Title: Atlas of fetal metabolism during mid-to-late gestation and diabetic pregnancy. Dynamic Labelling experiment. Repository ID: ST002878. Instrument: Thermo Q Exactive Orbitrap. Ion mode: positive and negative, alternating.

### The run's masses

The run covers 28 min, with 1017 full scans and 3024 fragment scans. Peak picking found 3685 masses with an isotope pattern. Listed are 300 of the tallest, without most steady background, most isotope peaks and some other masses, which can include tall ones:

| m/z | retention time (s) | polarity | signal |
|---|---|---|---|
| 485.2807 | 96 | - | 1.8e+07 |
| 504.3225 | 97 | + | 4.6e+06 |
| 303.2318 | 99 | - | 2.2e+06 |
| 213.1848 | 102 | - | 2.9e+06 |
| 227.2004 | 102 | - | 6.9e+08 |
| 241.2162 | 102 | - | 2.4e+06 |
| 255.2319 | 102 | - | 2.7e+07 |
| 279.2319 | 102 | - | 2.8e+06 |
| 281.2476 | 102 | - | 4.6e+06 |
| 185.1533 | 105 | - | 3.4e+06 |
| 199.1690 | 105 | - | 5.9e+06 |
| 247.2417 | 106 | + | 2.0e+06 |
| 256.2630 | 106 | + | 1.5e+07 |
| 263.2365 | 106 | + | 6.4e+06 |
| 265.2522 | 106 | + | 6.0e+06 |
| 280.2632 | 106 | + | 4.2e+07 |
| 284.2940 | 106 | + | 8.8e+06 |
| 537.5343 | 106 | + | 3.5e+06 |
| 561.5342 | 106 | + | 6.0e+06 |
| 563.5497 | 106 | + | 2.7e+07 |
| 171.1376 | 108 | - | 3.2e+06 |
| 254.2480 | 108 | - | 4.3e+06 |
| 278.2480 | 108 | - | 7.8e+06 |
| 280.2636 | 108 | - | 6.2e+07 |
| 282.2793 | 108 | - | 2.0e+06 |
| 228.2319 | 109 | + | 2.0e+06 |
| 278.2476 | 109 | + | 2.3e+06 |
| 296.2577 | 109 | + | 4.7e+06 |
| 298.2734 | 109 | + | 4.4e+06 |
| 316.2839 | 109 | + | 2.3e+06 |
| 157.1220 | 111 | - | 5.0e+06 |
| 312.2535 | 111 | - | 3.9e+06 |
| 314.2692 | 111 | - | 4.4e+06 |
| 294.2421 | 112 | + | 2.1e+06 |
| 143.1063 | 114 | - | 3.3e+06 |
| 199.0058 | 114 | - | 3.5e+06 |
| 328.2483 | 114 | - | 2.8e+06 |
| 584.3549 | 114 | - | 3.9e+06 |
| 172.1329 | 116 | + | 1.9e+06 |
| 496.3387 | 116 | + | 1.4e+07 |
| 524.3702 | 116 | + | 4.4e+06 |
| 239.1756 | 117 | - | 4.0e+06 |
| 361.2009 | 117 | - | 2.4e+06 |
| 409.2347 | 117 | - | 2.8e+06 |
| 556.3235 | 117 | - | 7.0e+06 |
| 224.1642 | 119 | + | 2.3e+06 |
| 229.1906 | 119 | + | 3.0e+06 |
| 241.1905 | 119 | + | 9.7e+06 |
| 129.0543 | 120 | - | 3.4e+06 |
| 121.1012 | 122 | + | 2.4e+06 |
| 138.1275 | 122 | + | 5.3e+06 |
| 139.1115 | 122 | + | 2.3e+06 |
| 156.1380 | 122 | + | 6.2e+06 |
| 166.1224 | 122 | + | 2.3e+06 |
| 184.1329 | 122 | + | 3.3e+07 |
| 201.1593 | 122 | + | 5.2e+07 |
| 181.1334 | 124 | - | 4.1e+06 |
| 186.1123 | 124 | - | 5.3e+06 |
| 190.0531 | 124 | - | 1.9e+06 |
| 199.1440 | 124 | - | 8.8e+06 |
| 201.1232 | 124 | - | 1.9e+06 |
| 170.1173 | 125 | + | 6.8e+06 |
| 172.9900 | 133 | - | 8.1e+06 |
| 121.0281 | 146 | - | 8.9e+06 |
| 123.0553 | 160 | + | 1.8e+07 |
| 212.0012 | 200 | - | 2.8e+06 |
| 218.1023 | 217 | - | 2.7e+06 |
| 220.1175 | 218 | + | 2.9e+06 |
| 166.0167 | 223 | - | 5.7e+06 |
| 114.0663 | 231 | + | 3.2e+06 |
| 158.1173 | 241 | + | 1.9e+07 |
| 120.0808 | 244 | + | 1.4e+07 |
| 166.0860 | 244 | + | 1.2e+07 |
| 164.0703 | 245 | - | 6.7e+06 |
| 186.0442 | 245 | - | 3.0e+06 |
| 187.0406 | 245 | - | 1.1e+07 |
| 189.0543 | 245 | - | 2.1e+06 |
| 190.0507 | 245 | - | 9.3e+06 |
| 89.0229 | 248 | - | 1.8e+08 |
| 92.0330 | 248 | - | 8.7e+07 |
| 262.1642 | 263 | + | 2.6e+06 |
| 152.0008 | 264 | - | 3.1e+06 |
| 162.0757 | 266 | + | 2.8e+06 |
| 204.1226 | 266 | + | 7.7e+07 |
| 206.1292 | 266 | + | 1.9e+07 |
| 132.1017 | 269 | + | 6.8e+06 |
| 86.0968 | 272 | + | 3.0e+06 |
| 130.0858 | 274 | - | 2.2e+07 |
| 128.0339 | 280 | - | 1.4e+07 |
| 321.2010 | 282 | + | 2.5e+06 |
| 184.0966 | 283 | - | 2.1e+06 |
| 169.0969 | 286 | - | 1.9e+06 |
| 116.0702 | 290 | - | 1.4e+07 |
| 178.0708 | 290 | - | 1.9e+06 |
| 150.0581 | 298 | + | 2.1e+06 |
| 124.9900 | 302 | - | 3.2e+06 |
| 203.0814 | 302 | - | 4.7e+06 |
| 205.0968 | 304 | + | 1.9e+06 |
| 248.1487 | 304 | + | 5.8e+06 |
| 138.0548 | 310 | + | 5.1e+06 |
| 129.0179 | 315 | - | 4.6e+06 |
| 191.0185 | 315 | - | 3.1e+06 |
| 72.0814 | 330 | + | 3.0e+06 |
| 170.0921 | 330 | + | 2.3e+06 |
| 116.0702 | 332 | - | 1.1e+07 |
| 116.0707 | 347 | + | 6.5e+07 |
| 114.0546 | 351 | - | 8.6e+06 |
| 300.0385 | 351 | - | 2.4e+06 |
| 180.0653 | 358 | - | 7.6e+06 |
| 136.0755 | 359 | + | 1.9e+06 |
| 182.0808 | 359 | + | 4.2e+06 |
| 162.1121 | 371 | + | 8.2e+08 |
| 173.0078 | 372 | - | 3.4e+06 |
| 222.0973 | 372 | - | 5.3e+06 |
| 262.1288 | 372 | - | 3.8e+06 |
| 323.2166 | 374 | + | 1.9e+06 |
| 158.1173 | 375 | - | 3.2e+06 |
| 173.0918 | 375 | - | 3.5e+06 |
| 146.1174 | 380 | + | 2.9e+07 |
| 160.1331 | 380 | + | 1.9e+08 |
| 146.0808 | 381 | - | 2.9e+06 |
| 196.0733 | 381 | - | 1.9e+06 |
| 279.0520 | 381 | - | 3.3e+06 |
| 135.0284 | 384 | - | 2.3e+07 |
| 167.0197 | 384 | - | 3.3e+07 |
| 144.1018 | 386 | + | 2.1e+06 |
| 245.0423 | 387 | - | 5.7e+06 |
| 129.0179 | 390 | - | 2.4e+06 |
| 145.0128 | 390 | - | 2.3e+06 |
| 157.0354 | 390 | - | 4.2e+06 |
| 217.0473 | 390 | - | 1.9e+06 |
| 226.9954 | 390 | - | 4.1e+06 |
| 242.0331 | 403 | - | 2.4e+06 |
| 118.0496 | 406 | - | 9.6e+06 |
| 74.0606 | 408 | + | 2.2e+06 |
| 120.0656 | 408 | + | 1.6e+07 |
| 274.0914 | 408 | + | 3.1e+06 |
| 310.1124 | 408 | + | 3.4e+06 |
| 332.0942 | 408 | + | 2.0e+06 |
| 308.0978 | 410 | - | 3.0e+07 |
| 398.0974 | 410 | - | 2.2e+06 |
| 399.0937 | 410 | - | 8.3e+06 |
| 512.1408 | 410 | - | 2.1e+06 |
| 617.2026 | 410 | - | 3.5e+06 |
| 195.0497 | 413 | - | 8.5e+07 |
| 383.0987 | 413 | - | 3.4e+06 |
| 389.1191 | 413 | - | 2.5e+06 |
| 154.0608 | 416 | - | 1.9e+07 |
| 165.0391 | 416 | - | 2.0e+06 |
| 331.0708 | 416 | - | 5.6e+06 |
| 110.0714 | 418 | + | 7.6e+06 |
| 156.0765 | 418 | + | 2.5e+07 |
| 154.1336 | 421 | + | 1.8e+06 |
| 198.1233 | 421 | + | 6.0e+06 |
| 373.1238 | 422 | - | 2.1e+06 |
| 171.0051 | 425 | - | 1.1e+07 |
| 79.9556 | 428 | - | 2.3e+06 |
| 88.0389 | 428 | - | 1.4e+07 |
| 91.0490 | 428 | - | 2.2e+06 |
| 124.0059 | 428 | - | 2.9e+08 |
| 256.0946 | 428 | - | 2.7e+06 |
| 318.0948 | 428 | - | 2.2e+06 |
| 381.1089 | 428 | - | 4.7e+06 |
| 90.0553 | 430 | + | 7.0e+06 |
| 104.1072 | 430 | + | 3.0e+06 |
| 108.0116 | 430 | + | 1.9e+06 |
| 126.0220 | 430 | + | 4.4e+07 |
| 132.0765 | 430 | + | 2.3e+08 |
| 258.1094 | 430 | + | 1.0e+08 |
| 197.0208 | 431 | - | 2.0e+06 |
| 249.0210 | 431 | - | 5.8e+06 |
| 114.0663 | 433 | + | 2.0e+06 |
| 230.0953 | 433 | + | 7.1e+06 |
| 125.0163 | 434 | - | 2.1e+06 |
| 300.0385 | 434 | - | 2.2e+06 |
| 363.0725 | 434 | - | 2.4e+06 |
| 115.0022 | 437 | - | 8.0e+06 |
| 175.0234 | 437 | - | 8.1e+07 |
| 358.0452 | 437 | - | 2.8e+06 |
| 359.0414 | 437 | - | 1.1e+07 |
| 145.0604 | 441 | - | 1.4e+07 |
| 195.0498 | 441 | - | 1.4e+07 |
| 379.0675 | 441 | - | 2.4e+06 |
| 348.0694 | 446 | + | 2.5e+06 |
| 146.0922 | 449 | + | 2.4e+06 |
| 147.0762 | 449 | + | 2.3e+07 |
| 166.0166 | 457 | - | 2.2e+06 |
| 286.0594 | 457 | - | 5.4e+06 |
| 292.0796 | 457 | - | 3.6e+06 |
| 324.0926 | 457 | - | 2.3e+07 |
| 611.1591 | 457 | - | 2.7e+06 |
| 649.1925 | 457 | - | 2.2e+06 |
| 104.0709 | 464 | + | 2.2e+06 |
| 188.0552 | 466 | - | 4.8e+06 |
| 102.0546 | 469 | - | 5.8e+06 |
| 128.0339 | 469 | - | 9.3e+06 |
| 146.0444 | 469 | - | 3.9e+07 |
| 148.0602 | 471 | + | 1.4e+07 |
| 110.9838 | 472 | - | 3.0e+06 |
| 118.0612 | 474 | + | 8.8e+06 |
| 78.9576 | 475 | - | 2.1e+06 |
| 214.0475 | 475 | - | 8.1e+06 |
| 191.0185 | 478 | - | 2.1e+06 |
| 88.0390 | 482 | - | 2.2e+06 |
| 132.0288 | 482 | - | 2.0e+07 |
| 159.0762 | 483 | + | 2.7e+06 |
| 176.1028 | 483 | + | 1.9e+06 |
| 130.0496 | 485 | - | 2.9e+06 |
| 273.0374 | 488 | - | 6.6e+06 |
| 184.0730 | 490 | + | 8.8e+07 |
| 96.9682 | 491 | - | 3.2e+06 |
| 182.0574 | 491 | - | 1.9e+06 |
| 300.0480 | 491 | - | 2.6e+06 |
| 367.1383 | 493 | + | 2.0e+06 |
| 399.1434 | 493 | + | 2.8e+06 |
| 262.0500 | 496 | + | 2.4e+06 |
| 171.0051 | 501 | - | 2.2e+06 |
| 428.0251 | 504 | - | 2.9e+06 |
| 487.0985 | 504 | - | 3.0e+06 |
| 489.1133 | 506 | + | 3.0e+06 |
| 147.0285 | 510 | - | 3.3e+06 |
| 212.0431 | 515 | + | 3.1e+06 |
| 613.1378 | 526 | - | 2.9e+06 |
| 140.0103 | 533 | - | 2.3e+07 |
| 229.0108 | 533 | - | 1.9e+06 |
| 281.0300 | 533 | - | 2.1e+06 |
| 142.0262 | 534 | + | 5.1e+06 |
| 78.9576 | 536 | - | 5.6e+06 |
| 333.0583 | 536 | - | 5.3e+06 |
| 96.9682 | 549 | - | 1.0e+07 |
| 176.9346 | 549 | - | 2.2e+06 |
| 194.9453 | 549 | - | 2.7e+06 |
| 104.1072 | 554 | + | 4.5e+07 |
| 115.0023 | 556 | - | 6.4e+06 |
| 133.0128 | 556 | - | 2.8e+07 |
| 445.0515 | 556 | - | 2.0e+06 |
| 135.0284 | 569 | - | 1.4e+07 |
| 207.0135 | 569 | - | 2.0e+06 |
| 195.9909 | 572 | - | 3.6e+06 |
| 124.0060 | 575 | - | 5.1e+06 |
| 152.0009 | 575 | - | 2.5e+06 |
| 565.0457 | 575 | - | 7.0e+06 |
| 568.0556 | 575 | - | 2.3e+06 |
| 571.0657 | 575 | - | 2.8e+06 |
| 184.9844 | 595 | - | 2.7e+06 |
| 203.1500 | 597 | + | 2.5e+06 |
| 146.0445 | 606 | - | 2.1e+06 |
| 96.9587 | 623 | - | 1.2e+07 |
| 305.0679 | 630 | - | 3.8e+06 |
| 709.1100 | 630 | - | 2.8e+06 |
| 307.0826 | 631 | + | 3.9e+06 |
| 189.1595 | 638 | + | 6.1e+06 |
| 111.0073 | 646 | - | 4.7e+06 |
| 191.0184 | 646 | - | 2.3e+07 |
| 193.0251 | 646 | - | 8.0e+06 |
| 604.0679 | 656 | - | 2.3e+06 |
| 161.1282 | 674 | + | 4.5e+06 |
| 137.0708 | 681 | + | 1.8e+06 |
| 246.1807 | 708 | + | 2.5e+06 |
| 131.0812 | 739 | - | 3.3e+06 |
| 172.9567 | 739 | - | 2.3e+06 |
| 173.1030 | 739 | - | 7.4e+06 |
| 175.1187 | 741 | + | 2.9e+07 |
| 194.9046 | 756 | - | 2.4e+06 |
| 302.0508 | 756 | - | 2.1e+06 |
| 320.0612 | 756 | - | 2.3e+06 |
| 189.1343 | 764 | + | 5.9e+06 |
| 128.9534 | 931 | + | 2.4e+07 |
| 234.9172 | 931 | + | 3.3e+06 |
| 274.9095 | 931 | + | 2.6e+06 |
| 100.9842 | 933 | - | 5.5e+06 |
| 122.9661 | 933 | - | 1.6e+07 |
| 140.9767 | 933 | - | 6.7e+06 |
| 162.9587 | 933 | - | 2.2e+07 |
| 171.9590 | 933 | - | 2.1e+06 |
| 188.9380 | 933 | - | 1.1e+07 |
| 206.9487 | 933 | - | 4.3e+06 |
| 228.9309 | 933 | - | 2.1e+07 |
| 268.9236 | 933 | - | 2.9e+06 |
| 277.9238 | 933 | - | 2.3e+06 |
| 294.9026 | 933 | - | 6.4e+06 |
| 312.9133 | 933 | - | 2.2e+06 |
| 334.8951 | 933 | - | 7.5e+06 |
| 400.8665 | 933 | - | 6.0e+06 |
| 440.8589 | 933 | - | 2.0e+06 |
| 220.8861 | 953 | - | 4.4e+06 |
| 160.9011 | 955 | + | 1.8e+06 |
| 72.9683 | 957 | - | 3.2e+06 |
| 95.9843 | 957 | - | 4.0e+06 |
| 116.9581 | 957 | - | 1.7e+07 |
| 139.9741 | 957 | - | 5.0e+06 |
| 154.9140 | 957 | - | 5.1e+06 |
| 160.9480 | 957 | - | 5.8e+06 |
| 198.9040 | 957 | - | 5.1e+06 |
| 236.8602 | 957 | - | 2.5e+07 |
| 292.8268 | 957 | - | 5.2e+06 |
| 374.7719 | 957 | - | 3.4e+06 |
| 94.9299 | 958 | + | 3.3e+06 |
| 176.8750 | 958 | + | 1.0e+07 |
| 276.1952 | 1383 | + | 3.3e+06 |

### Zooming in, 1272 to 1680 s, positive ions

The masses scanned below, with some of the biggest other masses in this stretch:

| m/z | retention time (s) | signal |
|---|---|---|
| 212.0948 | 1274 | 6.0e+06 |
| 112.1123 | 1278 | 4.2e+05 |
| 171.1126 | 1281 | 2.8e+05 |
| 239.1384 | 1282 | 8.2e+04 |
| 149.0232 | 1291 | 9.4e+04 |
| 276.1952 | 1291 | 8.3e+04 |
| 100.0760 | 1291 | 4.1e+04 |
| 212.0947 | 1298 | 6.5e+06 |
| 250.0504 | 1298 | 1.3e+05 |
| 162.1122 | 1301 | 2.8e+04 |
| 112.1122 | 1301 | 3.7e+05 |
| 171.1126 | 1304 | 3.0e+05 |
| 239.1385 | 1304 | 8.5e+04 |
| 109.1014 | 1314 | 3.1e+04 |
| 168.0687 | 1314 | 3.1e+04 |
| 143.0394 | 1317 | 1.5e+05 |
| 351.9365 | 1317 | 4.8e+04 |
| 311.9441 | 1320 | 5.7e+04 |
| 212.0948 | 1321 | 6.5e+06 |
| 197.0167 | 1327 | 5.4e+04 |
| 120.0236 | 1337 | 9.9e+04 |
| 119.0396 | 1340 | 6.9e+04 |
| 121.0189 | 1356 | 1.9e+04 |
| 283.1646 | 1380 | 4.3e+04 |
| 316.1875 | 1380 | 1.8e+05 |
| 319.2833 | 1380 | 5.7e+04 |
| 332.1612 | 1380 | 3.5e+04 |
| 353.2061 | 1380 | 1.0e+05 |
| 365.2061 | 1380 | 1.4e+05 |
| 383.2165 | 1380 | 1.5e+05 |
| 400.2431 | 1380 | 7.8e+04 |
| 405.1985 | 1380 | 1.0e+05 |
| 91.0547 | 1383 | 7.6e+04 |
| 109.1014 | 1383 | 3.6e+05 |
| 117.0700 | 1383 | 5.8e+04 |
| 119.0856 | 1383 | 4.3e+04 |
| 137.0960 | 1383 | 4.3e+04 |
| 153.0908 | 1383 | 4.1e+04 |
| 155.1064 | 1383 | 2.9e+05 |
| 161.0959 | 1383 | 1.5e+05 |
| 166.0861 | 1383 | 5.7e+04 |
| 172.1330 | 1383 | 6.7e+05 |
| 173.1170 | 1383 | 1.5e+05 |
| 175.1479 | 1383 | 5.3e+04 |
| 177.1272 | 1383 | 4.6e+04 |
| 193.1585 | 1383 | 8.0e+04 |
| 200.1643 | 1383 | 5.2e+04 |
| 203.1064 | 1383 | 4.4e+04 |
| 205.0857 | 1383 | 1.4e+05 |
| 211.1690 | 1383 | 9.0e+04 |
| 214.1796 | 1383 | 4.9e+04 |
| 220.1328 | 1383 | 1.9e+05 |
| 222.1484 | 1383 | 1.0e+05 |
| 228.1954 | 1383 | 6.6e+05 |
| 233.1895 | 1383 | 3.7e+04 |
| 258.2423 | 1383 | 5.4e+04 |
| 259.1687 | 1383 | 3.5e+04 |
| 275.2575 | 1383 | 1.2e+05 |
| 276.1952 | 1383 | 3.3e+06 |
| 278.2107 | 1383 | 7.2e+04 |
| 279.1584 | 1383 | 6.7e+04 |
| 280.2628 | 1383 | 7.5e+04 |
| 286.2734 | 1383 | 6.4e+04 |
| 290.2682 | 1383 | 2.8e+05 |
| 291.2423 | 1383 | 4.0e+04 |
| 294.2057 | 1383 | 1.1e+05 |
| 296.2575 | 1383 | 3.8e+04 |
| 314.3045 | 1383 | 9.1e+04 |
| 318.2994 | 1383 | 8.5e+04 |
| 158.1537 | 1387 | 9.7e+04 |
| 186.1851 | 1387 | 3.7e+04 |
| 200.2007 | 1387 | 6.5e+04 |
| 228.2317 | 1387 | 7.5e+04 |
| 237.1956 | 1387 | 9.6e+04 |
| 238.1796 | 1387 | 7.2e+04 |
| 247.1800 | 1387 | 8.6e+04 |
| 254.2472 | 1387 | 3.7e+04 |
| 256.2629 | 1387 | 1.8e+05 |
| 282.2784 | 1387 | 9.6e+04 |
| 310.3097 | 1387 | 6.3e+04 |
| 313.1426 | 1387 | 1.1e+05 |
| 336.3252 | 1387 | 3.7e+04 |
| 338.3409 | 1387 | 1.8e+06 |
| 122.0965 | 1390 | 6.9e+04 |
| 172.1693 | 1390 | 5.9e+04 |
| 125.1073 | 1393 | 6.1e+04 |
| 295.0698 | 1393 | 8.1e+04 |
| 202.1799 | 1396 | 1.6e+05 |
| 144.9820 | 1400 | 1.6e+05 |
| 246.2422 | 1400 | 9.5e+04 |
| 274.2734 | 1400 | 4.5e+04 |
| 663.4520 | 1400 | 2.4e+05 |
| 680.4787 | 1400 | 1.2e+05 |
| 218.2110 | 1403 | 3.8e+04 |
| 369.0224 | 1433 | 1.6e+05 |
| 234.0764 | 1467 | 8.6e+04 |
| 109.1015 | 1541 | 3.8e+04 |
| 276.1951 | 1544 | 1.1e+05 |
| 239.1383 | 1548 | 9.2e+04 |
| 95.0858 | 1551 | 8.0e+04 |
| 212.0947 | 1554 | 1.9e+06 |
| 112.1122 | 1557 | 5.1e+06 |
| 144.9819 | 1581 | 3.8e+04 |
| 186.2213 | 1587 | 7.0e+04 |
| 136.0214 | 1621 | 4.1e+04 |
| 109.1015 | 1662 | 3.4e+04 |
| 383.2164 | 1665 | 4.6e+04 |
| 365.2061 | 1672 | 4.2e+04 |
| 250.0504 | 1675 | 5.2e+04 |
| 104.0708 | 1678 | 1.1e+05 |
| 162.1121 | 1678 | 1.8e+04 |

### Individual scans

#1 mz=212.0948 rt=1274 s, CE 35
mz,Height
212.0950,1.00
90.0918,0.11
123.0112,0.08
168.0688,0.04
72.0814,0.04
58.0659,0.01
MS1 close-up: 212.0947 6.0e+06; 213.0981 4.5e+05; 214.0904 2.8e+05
The ion is C7H18NO4S+.
Fragment ions: 212.0950 C7H18NO4S+ precursor; 168.0688 C5H14NO3S+; 123.0112 C3H7O3S+; 90.0918 C4H12NO+; 72.0814 C4H10N+; 58.0659 C3H8N+

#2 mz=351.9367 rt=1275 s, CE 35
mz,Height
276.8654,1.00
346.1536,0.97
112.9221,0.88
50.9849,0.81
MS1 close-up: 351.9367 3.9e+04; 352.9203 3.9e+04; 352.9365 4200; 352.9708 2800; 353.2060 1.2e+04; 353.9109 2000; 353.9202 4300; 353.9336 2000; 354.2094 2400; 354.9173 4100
Reads as inorganic or metal-containing ion.

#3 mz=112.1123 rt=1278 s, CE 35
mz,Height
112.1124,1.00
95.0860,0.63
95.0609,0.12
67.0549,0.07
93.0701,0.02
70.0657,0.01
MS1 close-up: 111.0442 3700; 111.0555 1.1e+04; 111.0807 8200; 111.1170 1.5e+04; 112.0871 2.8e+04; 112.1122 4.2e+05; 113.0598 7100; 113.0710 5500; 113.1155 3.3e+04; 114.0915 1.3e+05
The ion is C7H14N+.
Fragment ions: 112.1124 C7H14N+ precursor; 95.0860 C7H11+; 67.0549 C5H7+

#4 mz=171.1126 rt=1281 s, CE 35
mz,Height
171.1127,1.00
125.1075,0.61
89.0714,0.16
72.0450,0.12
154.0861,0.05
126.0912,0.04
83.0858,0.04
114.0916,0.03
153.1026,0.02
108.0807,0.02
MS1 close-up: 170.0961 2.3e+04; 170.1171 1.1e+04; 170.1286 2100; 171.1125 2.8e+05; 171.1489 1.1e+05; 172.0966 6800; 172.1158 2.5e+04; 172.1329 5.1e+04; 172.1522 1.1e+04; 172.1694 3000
The ion is C8H15N2O2+.
Fragment ions: 171.1127 C8H15N2O2+ precursor; 154.0861 C8H12NO2+; 153.1026 C8H13N2O+; 126.0912 C7H12NO+; 125.1075 C7H13N2+; 114.0916 C6H12NO+; 89.0714 C3H9N2O+; 83.0858 C6H11+; 72.0450 C3H6NO+

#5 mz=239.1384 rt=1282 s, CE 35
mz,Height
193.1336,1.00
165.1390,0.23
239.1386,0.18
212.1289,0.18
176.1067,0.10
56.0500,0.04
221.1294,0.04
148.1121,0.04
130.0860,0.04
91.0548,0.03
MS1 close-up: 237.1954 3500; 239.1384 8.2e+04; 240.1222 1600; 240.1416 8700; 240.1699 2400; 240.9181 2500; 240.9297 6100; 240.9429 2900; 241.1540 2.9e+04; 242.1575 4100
The ion is C12H19N2O3+.
Possible structures for C12H18N2O3 [M+H]+ (probability): O=C(O)C1C2CNCC(C2)C2CCCC(=O)N21 4%; 2-amino-6-(2-formyl-5-methylpyrrol-1-yl)hexanoic acid, Cc1ccc(C=O)n1CCCCC(N)C(=O)O (in silico) 4%; O=C(O)C1CC2(CN1)CC1(CCCC1)NC2=O 3%; other 89%
Fragment ions: 239.1386 C12H19N2O3+ precursor; 221.1294 C12H17N2O2+; 212.1289 C11H18NO3+; 193.1336 C11H17N2O+; 176.1067 C11H14NO+; 165.1390 C10H17N2+; 148.1121 C10H14N+; 56.0500 C3H6N+

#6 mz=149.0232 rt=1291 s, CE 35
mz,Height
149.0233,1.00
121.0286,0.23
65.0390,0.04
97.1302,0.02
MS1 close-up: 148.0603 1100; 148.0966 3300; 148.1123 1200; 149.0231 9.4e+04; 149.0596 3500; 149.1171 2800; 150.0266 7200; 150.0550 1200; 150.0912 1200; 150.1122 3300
The ion is C8H5O3+.
Fragment ions: 149.0233 C8H5O3+ precursor; 121.0286 C7H5O2+; 65.0390 C5H5+

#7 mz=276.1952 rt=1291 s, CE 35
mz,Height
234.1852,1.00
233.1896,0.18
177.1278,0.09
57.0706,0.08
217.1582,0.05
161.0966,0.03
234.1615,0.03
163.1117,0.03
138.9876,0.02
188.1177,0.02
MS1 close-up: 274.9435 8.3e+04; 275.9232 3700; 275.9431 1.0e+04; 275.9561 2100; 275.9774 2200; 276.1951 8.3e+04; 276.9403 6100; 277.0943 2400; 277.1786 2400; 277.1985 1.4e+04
The ion is C17H26NO2+.
Fragment ions: 234.1852 C15H24NO+; 233.1896 C16H25O+; 217.1582 C15H21O+; 177.1278 C12H17O+; 57.0706 C4H9+

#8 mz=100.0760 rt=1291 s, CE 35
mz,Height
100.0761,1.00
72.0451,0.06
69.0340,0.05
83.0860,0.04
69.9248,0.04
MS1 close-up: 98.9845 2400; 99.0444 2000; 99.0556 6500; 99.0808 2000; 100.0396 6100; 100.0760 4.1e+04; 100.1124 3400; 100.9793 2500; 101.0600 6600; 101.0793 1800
The ion is C5H10NO+.
Fragment ions: 100.0761 C5H10NO+ precursor; 72.0451 C3H6NO+; 69.0340 C4H5O+

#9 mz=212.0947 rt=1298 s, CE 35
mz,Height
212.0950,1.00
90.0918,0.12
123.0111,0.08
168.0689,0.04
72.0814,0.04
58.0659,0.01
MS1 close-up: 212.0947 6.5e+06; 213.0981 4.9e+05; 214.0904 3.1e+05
The ion is C7H18NO4S+. Likely class: Organic sulfonic acids and derivatives.
Fragment ions: 212.0950 C7H18NO4S+ precursor; 168.0689 C5H14NO3S+; 123.0111 C3H7O3S+; 90.0918 C4H12NO+; 72.0814 C4H10N+; 58.0659 C3H8N+

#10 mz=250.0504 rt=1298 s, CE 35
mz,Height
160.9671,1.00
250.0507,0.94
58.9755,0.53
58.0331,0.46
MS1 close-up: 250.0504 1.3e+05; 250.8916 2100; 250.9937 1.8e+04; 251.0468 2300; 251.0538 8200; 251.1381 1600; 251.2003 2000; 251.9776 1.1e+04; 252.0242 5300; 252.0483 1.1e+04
The ion is C7H17KNO4S+. This ion alone may not settle the call.
Fragment ions: 250.0507 C7H17KNO4S+ precursor; 160.9671 C3H6KO3S+

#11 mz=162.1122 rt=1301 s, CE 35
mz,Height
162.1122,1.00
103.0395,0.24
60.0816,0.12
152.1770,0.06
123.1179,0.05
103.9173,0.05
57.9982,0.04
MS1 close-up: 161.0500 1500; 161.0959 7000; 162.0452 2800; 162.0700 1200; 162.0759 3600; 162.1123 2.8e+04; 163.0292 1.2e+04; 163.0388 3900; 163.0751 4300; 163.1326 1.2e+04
The ion is C7H16NO3+.
Fragment ions: 162.1122 C7H16NO3+ precursor; 103.0395 C4H7O3+; 60.0816 C3H10N+

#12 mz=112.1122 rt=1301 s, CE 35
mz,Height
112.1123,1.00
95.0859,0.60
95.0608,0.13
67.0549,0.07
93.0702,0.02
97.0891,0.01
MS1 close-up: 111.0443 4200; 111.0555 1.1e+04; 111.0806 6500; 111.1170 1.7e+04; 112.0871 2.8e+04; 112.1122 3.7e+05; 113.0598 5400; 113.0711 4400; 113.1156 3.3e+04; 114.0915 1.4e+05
The ion is C7H14N+.
Fragment ions: 112.1123 C7H14N+ precursor; 95.0859 C7H11+; 67.0549 C5H7+

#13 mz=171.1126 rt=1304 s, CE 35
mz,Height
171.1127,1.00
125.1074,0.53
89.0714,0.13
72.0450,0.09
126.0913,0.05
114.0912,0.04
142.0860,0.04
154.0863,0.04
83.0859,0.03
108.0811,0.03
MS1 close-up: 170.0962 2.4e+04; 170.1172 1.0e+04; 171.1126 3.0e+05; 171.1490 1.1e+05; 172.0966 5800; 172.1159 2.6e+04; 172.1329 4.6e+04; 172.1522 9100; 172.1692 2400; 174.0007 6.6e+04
The ion is C8H15N2O2+.
Fragment ions: 171.1127 C8H15N2O2+ precursor; 154.0863 C8H12NO2+; 142.0860 C7H12NO2+; 126.0913 C7H12NO+; 125.1074 C7H13N2+; 114.0912 C6H12NO+; 108.0811 C7H10N+; 89.0714 C3H9N2O+; 83.0859 C6H11+; 72.0450 C3H6NO+

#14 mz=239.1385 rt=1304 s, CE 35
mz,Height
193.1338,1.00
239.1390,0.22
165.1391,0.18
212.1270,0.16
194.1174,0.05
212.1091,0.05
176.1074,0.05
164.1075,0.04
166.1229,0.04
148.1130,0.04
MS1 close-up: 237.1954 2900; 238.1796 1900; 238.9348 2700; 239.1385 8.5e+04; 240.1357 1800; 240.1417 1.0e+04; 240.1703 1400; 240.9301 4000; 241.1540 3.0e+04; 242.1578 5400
The ion is C12H19N2O3+.
Possible structures for C12H18N2O3 [M+H]+ (probability): O=C(O)C1C2CNCC(C2)C2CCCC(=O)N21 4%; 2-amino-6-(2-formyl-5-methylpyrrol-1-yl)hexanoic acid, Cc1ccc(C=O)n1CCCCC(N)C(=O)O (in silico) 4%; O=C(O)C1CC2(CN1)CC1(CCCC1)NC2=O 3%; other 89%
Fragment ions: 239.1390 C12H19N2O3+ precursor; 212.1270 C11H18NO3+; 194.1174 C11H16NO2+; 193.1338 C11H17N2O+; 176.1074 C11H14NO+; 166.1229 C10H16NO+; 165.1391 C10H17N2+; 164.1075 C10H14NO+; 148.1130 C10H14N+

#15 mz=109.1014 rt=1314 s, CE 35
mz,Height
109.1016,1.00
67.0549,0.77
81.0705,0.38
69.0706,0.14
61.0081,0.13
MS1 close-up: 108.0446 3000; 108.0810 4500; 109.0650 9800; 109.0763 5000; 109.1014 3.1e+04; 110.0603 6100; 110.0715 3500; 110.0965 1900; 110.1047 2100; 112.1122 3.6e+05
The ion is C8H13+.
Fragment ions: 109.1016 C8H13+ precursor; 81.0705 C6H9+; 69.0706 C5H9+; 67.0549 C5H7+

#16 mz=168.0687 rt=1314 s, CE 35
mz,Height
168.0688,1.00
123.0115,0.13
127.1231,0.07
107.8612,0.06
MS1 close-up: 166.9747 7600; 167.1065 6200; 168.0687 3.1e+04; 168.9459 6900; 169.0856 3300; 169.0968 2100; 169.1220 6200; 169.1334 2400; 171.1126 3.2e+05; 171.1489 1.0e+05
The ion is C5H14NO3S+. Possibly formed in the source.
Fragment ions: 168.0688 C5H14NO3S+ precursor; 123.0115 C3H7O3S+

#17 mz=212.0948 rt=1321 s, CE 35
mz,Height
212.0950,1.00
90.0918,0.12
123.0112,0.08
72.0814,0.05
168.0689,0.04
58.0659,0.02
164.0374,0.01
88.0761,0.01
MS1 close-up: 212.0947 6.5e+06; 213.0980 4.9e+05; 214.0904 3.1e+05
The ion is C7H18NO4S+.
Fragment ions: 212.0950 C7H18NO4S+ precursor; 168.0689 C5H14NO3S+; 164.0374 C5H10NO3S+; 123.0112 C3H7O3S+; 90.0918 C4H12NO+; 88.0761 C4H10NO+; 72.0814 C4H10N+; 58.0659 C3H8N+

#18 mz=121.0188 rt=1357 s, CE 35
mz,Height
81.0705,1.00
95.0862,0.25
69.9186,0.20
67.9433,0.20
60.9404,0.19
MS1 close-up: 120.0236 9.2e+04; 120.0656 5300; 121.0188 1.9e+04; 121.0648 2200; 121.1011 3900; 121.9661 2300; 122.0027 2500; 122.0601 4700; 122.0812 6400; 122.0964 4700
No formula scored well. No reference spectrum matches.

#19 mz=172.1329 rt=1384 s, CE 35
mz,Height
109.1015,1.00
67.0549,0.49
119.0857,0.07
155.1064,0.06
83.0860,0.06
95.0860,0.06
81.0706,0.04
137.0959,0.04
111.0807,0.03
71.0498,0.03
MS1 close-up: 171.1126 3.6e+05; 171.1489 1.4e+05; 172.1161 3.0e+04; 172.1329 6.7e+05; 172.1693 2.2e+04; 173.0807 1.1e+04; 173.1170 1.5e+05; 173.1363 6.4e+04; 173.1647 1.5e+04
The ion is C9H18NO2+.
Fragment ions: 155.1064 C9H15O2+; 137.0959 C9H13O+; 119.0857 C9H11+; 109.1015 C8H13+; 95.0860 C7H11+; 83.0860 C6H11+; 81.0706 C6H9+; 67.0549 C5H7+

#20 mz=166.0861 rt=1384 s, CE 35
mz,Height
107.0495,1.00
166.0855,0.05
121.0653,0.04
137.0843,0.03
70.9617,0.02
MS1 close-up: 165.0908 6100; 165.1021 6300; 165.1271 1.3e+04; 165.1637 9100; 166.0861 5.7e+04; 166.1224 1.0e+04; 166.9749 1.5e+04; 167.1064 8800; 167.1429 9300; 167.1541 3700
The ion is C9H12NO2+.
Fragment ions: 166.0855 C9H12NO2+ precursor; 121.0653 C8H9O+; 107.0495 C7H7O+

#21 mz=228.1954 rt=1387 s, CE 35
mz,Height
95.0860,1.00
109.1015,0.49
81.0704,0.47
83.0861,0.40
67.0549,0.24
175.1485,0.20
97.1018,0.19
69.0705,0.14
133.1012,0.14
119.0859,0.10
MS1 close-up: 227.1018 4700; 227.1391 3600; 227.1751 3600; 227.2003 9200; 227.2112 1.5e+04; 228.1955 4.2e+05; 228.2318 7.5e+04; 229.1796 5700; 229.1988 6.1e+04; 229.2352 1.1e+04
The ion is C13H26NO2+.
Fragment ions: 175.1485 C13H19+; 133.1012 C10H13+; 119.0859 C9H11+; 109.1015 C8H13+; 97.1018 C7H13+; 95.0860 C7H11+; 83.0861 C6H11+; 81.0704 C6H9+; 69.0705 C5H9+; 67.0549 C5H7+

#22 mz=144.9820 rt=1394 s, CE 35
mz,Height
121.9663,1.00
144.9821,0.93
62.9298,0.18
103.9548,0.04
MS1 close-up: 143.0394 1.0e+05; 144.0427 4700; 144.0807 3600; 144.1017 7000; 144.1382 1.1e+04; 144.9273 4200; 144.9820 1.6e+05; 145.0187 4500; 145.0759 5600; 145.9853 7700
Reads as inorganic or metal-containing ion.

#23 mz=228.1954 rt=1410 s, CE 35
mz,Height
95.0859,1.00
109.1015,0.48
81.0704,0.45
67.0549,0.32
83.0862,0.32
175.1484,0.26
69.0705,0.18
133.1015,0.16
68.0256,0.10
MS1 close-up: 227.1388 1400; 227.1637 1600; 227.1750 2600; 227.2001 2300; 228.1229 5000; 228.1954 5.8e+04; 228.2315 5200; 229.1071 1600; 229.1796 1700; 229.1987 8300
The ion is C13H26NO2+.
Fragment ions: 175.1484 C13H19+; 133.1015 C10H13+; 109.1015 C8H13+; 95.0859 C7H11+; 83.0862 C6H11+; 81.0704 C6H9+; 69.0705 C5H9+; 67.0549 C5H7+

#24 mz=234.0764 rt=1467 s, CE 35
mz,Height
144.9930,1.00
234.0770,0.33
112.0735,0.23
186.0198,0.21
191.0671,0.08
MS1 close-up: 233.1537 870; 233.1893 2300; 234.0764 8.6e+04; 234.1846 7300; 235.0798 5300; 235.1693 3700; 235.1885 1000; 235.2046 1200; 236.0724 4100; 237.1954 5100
The ion is C7H17NNaO4S+.
Possible structures for C7H17NO4S [M+Na]+ (probability): C[N+](C)(CCO)CCCS(=O)(=O)[O-] 11%; other 89%
Fragment ions: 234.0770 C7H17NNaO4S+ precursor; 144.9930 C3H6NaO3S+; 112.0735 C4H11NNaO+

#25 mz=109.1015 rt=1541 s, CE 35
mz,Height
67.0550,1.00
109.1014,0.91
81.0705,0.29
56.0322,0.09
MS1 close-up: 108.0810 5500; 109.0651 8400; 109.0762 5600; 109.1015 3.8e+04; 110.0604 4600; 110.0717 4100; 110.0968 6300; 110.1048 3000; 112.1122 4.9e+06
The ion is C8H13+.
Fragment ions: 109.1014 C8H13+ precursor; 81.0705 C6H9+; 67.0550 C5H7+

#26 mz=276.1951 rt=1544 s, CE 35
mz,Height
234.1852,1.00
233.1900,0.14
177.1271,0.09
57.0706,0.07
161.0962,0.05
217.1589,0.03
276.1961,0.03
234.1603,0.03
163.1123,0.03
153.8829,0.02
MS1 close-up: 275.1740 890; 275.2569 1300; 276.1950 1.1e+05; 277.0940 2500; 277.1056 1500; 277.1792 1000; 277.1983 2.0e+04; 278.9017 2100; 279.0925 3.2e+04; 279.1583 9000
The ion is C17H26NO2+.
Fragment ions: 276.1961 C17H26NO2+ precursor; 234.1852 C15H24NO+; 233.1900 C16H25O+; 177.1271 C12H17O+; 161.0962 C11H13O+; 57.0706 C4H9+

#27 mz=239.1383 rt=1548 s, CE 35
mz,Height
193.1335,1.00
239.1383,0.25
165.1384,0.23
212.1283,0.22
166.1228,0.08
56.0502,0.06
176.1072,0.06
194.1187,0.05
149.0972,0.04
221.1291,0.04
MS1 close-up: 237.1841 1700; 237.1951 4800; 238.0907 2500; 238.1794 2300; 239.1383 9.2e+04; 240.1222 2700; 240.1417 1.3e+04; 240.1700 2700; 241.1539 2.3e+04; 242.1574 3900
The ion is C12H19N2O3+. Likely class: Carboxylic acids and derivatives.
Possible structures for C12H18N2O3 [M+H]+ (probability): O=C(O)C1C2CNCC(C2)C2CCCC(=O)N21 4%; 2-amino-6-(2-formyl-5-methylpyrrol-1-yl)hexanoic acid, Cc1ccc(C=O)n1CCCCC(N)C(=O)O (in silico) 4%; O=C(O)C1CC2(CN1)CC1(CCCC1)NC2=O 3%; other 89%
Fragment ions: 239.1383 C12H19N2O3+ precursor; 212.1283 C11H18NO3+; 194.1187 C11H16NO2+; 193.1335 C11H17N2O+; 176.1072 C11H14NO+; 166.1228 C10H16NO+; 165.1384 C10H17N2+; 56.0502 C3H6N+

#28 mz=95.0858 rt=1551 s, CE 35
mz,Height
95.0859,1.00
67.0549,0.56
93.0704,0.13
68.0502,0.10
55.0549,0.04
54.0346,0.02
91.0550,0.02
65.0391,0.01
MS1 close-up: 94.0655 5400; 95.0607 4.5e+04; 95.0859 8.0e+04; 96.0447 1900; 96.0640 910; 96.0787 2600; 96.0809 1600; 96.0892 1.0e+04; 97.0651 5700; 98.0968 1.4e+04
The ion is C7H11+.
Fragment ions: 95.0859 C7H11+ precursor; 67.0549 C5H7+; 55.0549 C4H7+

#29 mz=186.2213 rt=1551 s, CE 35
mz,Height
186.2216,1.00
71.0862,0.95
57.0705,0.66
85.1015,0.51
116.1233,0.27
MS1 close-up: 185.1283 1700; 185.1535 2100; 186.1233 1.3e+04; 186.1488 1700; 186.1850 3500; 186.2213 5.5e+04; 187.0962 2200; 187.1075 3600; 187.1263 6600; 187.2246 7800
The ion is C12H28N+.
Fragment ions: 186.2216 C12H28N+ precursor; 85.1015 C6H13+; 71.0862 C5H11+; 57.0705 C4H9+

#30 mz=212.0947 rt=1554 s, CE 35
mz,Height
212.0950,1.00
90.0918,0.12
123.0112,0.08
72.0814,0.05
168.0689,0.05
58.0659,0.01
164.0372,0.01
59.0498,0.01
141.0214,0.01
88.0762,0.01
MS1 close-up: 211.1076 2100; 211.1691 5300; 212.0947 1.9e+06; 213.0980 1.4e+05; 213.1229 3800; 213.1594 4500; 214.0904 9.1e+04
The ion is C7H18NO4S+.
Fragment ions: 212.0950 C7H18NO4S+ precursor; 168.0689 C5H14NO3S+; 164.0372 C5H10NO3S+; 141.0214 C3H9O4S+; 123.0112 C3H7O3S+; 90.0918 C4H12NO+; 88.0762 C4H10NO+; 72.0814 C4H10N+; 59.0498 C3H7O+; 58.0659 C3H8N+

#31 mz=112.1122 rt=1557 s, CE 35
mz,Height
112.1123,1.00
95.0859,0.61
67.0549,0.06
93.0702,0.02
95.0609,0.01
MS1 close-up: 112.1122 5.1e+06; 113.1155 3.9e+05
The ion is C7H14N+.
Fragment ions: 112.1123 C7H14N+ precursor; 95.0859 C7H11+; 67.0549 C5H7+

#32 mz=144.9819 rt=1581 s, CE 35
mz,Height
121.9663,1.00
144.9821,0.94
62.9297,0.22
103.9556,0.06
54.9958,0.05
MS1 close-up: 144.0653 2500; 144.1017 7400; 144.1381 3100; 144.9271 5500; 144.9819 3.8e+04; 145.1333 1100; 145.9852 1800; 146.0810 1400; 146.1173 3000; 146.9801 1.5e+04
Reads as inorganic or metal-containing ion.

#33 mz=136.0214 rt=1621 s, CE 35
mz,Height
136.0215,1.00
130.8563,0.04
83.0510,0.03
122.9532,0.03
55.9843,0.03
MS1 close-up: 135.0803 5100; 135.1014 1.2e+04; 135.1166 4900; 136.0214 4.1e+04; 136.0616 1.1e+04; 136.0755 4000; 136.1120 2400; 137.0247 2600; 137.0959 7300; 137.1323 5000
Reads as inorganic or metal-containing ion.

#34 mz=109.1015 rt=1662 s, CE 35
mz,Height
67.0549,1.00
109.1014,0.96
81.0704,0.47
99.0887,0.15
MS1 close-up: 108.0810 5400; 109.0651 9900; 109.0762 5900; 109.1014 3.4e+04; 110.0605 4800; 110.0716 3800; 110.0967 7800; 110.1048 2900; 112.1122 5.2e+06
Tentative composition C8H13+.
Fragment ions: 109.1014 C8H13+ precursor; 81.0704 C6H9+; 67.0549 C5H7+

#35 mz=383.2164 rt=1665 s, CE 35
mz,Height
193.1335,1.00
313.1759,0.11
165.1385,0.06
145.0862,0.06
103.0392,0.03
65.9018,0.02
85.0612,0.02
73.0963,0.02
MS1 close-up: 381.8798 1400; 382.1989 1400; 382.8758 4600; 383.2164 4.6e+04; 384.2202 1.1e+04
Tentative formulas, best first: C19H31N2O6+, score 0.69. The first would be C19H30N2O6 as [M+H]+. Under C19H31N2O6+: fragment formulas: 313.1759 C15H25N2O5+, 193.1335 C11H17N2O+, 165.1385 C10H17N2+, 145.0862 C7H13O3+. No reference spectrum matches.

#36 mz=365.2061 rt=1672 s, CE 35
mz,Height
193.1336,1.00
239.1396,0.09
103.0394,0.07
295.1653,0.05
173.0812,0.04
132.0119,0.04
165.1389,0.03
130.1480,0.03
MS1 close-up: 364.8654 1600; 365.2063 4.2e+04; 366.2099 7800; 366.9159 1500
Tentative formulas, best first: C19H29N2O5+, score 0.79. The first would be C19H28N2O5 as [M+H]+. Under C19H29N2O5+: assigned ions: 295.1653 C15H23N2O4+, 239.1396 C12H19N2O3+, 193.1336 C11H17N2O+, 173.0812 C8H13O4+, 103.0394 C4H7O3+. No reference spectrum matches.

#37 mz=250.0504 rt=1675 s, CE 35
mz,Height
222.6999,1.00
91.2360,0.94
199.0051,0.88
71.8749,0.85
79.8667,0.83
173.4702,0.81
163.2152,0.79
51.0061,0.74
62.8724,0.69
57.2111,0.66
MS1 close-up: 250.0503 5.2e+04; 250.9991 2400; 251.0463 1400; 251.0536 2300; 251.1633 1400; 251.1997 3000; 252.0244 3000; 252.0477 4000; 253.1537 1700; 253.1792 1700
Tentative composition C7H17KNO4S+. This ion alone may not settle the call. Some main peaks are unassigned, so the spectrum may be mixed.

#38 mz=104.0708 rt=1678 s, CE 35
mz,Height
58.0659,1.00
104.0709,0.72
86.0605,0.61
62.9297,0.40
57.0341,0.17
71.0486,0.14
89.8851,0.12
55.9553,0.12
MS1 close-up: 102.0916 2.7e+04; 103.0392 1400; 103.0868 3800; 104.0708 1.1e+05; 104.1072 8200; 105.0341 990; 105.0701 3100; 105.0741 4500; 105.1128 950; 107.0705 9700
Tentatively 3-aminoisobutanoic acid, CC(CN)C(=O)O or a related isomer (C4H9NO2, [M+H]+).
Possible structures for C4H9NO2 [M+H]+ (probability): 3-aminoisobutanoic acid, CC(CN)C(=O)O 34%; other 66%
Fragment ions: 104.0709 C4H10NO2+ precursor; 86.0605 C4H8NO+; 58.0659 C3H8N+; 57.0341 C3H5O+

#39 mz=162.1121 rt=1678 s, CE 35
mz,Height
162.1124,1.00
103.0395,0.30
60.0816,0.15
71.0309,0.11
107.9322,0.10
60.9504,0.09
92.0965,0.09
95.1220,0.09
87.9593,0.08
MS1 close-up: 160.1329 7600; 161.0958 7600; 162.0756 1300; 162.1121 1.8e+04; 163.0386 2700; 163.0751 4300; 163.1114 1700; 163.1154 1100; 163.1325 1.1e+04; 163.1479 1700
The ion is C7H16NO3+.

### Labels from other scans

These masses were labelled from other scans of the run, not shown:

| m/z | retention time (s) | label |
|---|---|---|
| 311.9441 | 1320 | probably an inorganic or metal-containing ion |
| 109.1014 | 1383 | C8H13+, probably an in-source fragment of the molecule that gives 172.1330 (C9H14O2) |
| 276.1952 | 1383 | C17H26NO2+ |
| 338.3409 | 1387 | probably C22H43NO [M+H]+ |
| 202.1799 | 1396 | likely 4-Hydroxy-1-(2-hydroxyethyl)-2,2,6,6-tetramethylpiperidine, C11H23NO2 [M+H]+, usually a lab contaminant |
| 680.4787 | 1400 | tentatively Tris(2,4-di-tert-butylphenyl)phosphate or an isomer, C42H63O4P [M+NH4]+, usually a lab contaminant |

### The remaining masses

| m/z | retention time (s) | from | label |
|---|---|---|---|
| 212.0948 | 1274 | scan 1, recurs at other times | C7H18NO4S+ (perhaps background, or a peak's tail) |
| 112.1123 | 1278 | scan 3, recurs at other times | C7H14N+ (perhaps background, or a peak's tail) |
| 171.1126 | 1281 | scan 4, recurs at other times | C8H15N2O2+ (perhaps background, or a peak's tail) |
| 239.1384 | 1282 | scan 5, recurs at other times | C12H19N2O3+ (perhaps background, or a peak's tail) |
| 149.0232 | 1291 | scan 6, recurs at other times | C8H5O3+ (perhaps background, or a peak's tail) |
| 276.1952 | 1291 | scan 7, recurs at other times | C17H26NO2+ (perhaps background, or a peak's tail) |
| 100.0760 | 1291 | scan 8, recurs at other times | C5H10NO+ (perhaps background, or a peak's tail) |
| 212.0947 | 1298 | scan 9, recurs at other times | C7H18NO4S+ (perhaps background, or a peak's tail) |
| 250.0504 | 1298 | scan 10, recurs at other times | probably C7H17KNO4S+ (perhaps background, or a peak's tail) |
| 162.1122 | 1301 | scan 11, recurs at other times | C7H16NO3+ (perhaps background, or a peak's tail) |
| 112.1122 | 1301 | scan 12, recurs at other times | C7H14N+ (perhaps background, or a peak's tail) |
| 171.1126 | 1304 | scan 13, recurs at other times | C8H15N2O2+ (perhaps background, or a peak's tail) |
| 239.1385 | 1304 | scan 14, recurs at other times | C12H19N2O3+ (perhaps background, or a peak's tail) |
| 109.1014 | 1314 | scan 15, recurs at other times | C8H13+ (perhaps background, or a peak's tail) |
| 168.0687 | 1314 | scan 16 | probably C5H14NO3S+ |
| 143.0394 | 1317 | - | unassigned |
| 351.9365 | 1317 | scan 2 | probably an inorganic or metal-containing ion |
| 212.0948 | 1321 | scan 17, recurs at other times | C7H18NO4S+ (perhaps background, or a peak's tail) |
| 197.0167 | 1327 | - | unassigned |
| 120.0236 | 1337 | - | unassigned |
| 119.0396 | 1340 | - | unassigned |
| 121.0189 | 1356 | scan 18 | unassigned |
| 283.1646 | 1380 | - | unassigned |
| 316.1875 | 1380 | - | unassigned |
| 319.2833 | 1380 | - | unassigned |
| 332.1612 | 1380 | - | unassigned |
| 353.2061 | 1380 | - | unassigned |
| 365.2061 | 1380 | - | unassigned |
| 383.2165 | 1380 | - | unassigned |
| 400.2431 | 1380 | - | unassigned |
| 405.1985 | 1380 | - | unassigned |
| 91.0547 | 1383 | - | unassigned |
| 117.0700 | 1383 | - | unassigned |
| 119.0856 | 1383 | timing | probably [M+H-2H2O]+ of the molecule that gives 172.1330 (C9H14O2) |
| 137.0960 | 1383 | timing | probably [M+H-H2O]+ of the molecule that gives 172.1330 (C9H14O2) |
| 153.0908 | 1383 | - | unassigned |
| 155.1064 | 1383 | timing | probably [M+H]+ of the molecule that gives 172.1330 (C9H14O2) |
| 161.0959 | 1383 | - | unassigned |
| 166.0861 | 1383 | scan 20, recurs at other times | C9H12NO2+ (perhaps background, or a peak's tail) |
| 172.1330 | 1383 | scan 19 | C9H18NO2+, which with 155.1064, 137.0960, 119.0856 and 109.1014 fits [M+NH4]+ of C9H14O2 |
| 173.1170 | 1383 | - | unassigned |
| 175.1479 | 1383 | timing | probably [M+H-2H2O]+ of the molecule that gives 228.1954 (C13H22O2) |
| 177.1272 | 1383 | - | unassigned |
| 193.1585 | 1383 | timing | probably [M+H-H2O]+ of the molecule that gives 228.1954 (C13H22O2) |
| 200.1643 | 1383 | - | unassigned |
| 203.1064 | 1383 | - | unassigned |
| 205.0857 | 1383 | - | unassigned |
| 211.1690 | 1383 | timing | probably [M+H]+ of the molecule that gives 228.1954 (C13H22O2) |
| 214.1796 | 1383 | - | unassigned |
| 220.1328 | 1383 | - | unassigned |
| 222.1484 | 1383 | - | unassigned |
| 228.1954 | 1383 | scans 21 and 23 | C13H26NO2+, which with 211.1690, 193.1585 and 175.1479 fits [M+NH4]+ of C13H22O2 |
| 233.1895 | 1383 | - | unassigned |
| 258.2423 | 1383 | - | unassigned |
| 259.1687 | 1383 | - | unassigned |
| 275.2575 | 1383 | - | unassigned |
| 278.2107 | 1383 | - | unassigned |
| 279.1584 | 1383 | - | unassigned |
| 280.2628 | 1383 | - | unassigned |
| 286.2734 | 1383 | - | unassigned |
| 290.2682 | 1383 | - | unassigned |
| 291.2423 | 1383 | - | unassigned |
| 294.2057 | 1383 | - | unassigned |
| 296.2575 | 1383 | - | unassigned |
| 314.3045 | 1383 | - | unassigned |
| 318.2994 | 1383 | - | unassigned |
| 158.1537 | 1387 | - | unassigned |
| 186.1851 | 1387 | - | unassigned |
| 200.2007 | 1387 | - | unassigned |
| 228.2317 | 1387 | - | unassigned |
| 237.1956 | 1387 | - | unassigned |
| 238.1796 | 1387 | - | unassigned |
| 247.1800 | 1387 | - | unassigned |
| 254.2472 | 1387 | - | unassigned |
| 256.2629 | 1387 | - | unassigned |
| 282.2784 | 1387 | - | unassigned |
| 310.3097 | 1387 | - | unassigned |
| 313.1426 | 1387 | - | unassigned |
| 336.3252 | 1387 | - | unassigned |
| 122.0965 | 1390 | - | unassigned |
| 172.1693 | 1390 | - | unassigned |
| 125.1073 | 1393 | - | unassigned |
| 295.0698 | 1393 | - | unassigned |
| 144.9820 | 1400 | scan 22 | probably an inorganic or metal-containing ion |
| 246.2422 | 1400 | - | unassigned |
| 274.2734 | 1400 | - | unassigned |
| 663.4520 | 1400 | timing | probably [M+H]+ of the molecule that gives 680.4787 (tentatively Tris(2,4-di-tert-butylphenyl)phosphate or an isomer), usually a lab contaminant |
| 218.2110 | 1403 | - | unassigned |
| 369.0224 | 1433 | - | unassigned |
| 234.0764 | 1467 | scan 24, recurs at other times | C7H17NNaO4S+ (perhaps background, or a peak's tail) |
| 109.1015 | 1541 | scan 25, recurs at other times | C8H13+ (perhaps background, or a peak's tail) |
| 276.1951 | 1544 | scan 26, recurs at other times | C17H26NO2+ (perhaps background, or a peak's tail) |
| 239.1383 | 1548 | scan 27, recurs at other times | C12H19N2O3+ (perhaps background, or a peak's tail) |
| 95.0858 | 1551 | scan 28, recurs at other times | C7H11+ (perhaps background, or a peak's tail) |
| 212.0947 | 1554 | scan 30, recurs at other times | C7H18NO4S+ (perhaps background, or a peak's tail) |
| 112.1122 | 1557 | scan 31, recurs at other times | C7H14N+ (perhaps background, or a peak's tail) |
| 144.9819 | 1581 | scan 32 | probably an inorganic or metal-containing ion |
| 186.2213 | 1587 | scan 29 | C12H28N+ |
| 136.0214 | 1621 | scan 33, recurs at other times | probably an inorganic or metal-containing ion (perhaps background, or a peak's tail) |
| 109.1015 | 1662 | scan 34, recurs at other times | tentatively C8H13+ (perhaps background, or a peak's tail) |
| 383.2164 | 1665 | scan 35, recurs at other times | unassigned (perhaps background, or a peak's tail) |
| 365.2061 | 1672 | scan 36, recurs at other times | unassigned (perhaps background, or a peak's tail) |
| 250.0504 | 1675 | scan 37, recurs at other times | tentatively C7H17KNO4S+ (the spectrum may be mixed) (perhaps background, or a peak's tail) |
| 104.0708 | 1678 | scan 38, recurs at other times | tentatively 3-aminoisobutanoic acid or an isomer, C4H9NO2 [M+H]+ (perhaps background, or a peak's tail) |
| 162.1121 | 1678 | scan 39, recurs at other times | probably C7H16NO3+ (perhaps background, or a peak's tail) |

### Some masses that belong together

- At 1383 s, 5 masses probably come from one molecule, C9H14O2: 172.1330 [M+NH4]+, 155.1064 [M+H]+, 137.0960 [M+H-H2O]+, 119.0856 [M+H-2H2O]+ and 109.1014 fragment.
- At 1383 s, 4 masses probably come from one molecule, C13H22O2: 228.1954 [M+NH4]+, 211.1690 [M+H]+, 193.1585 [M+H-H2O]+ and 175.1479 [M+H-2H2O]+.
- At 1400 s, 2 masses probably come from one molecule, tentatively Tris(2,4-di-tert-butylphenyl)phosphate or an isomer (C42H63O4P), usually a lab contaminant: 680.4787 [M+NH4]+ and 663.4520 [M+H]+.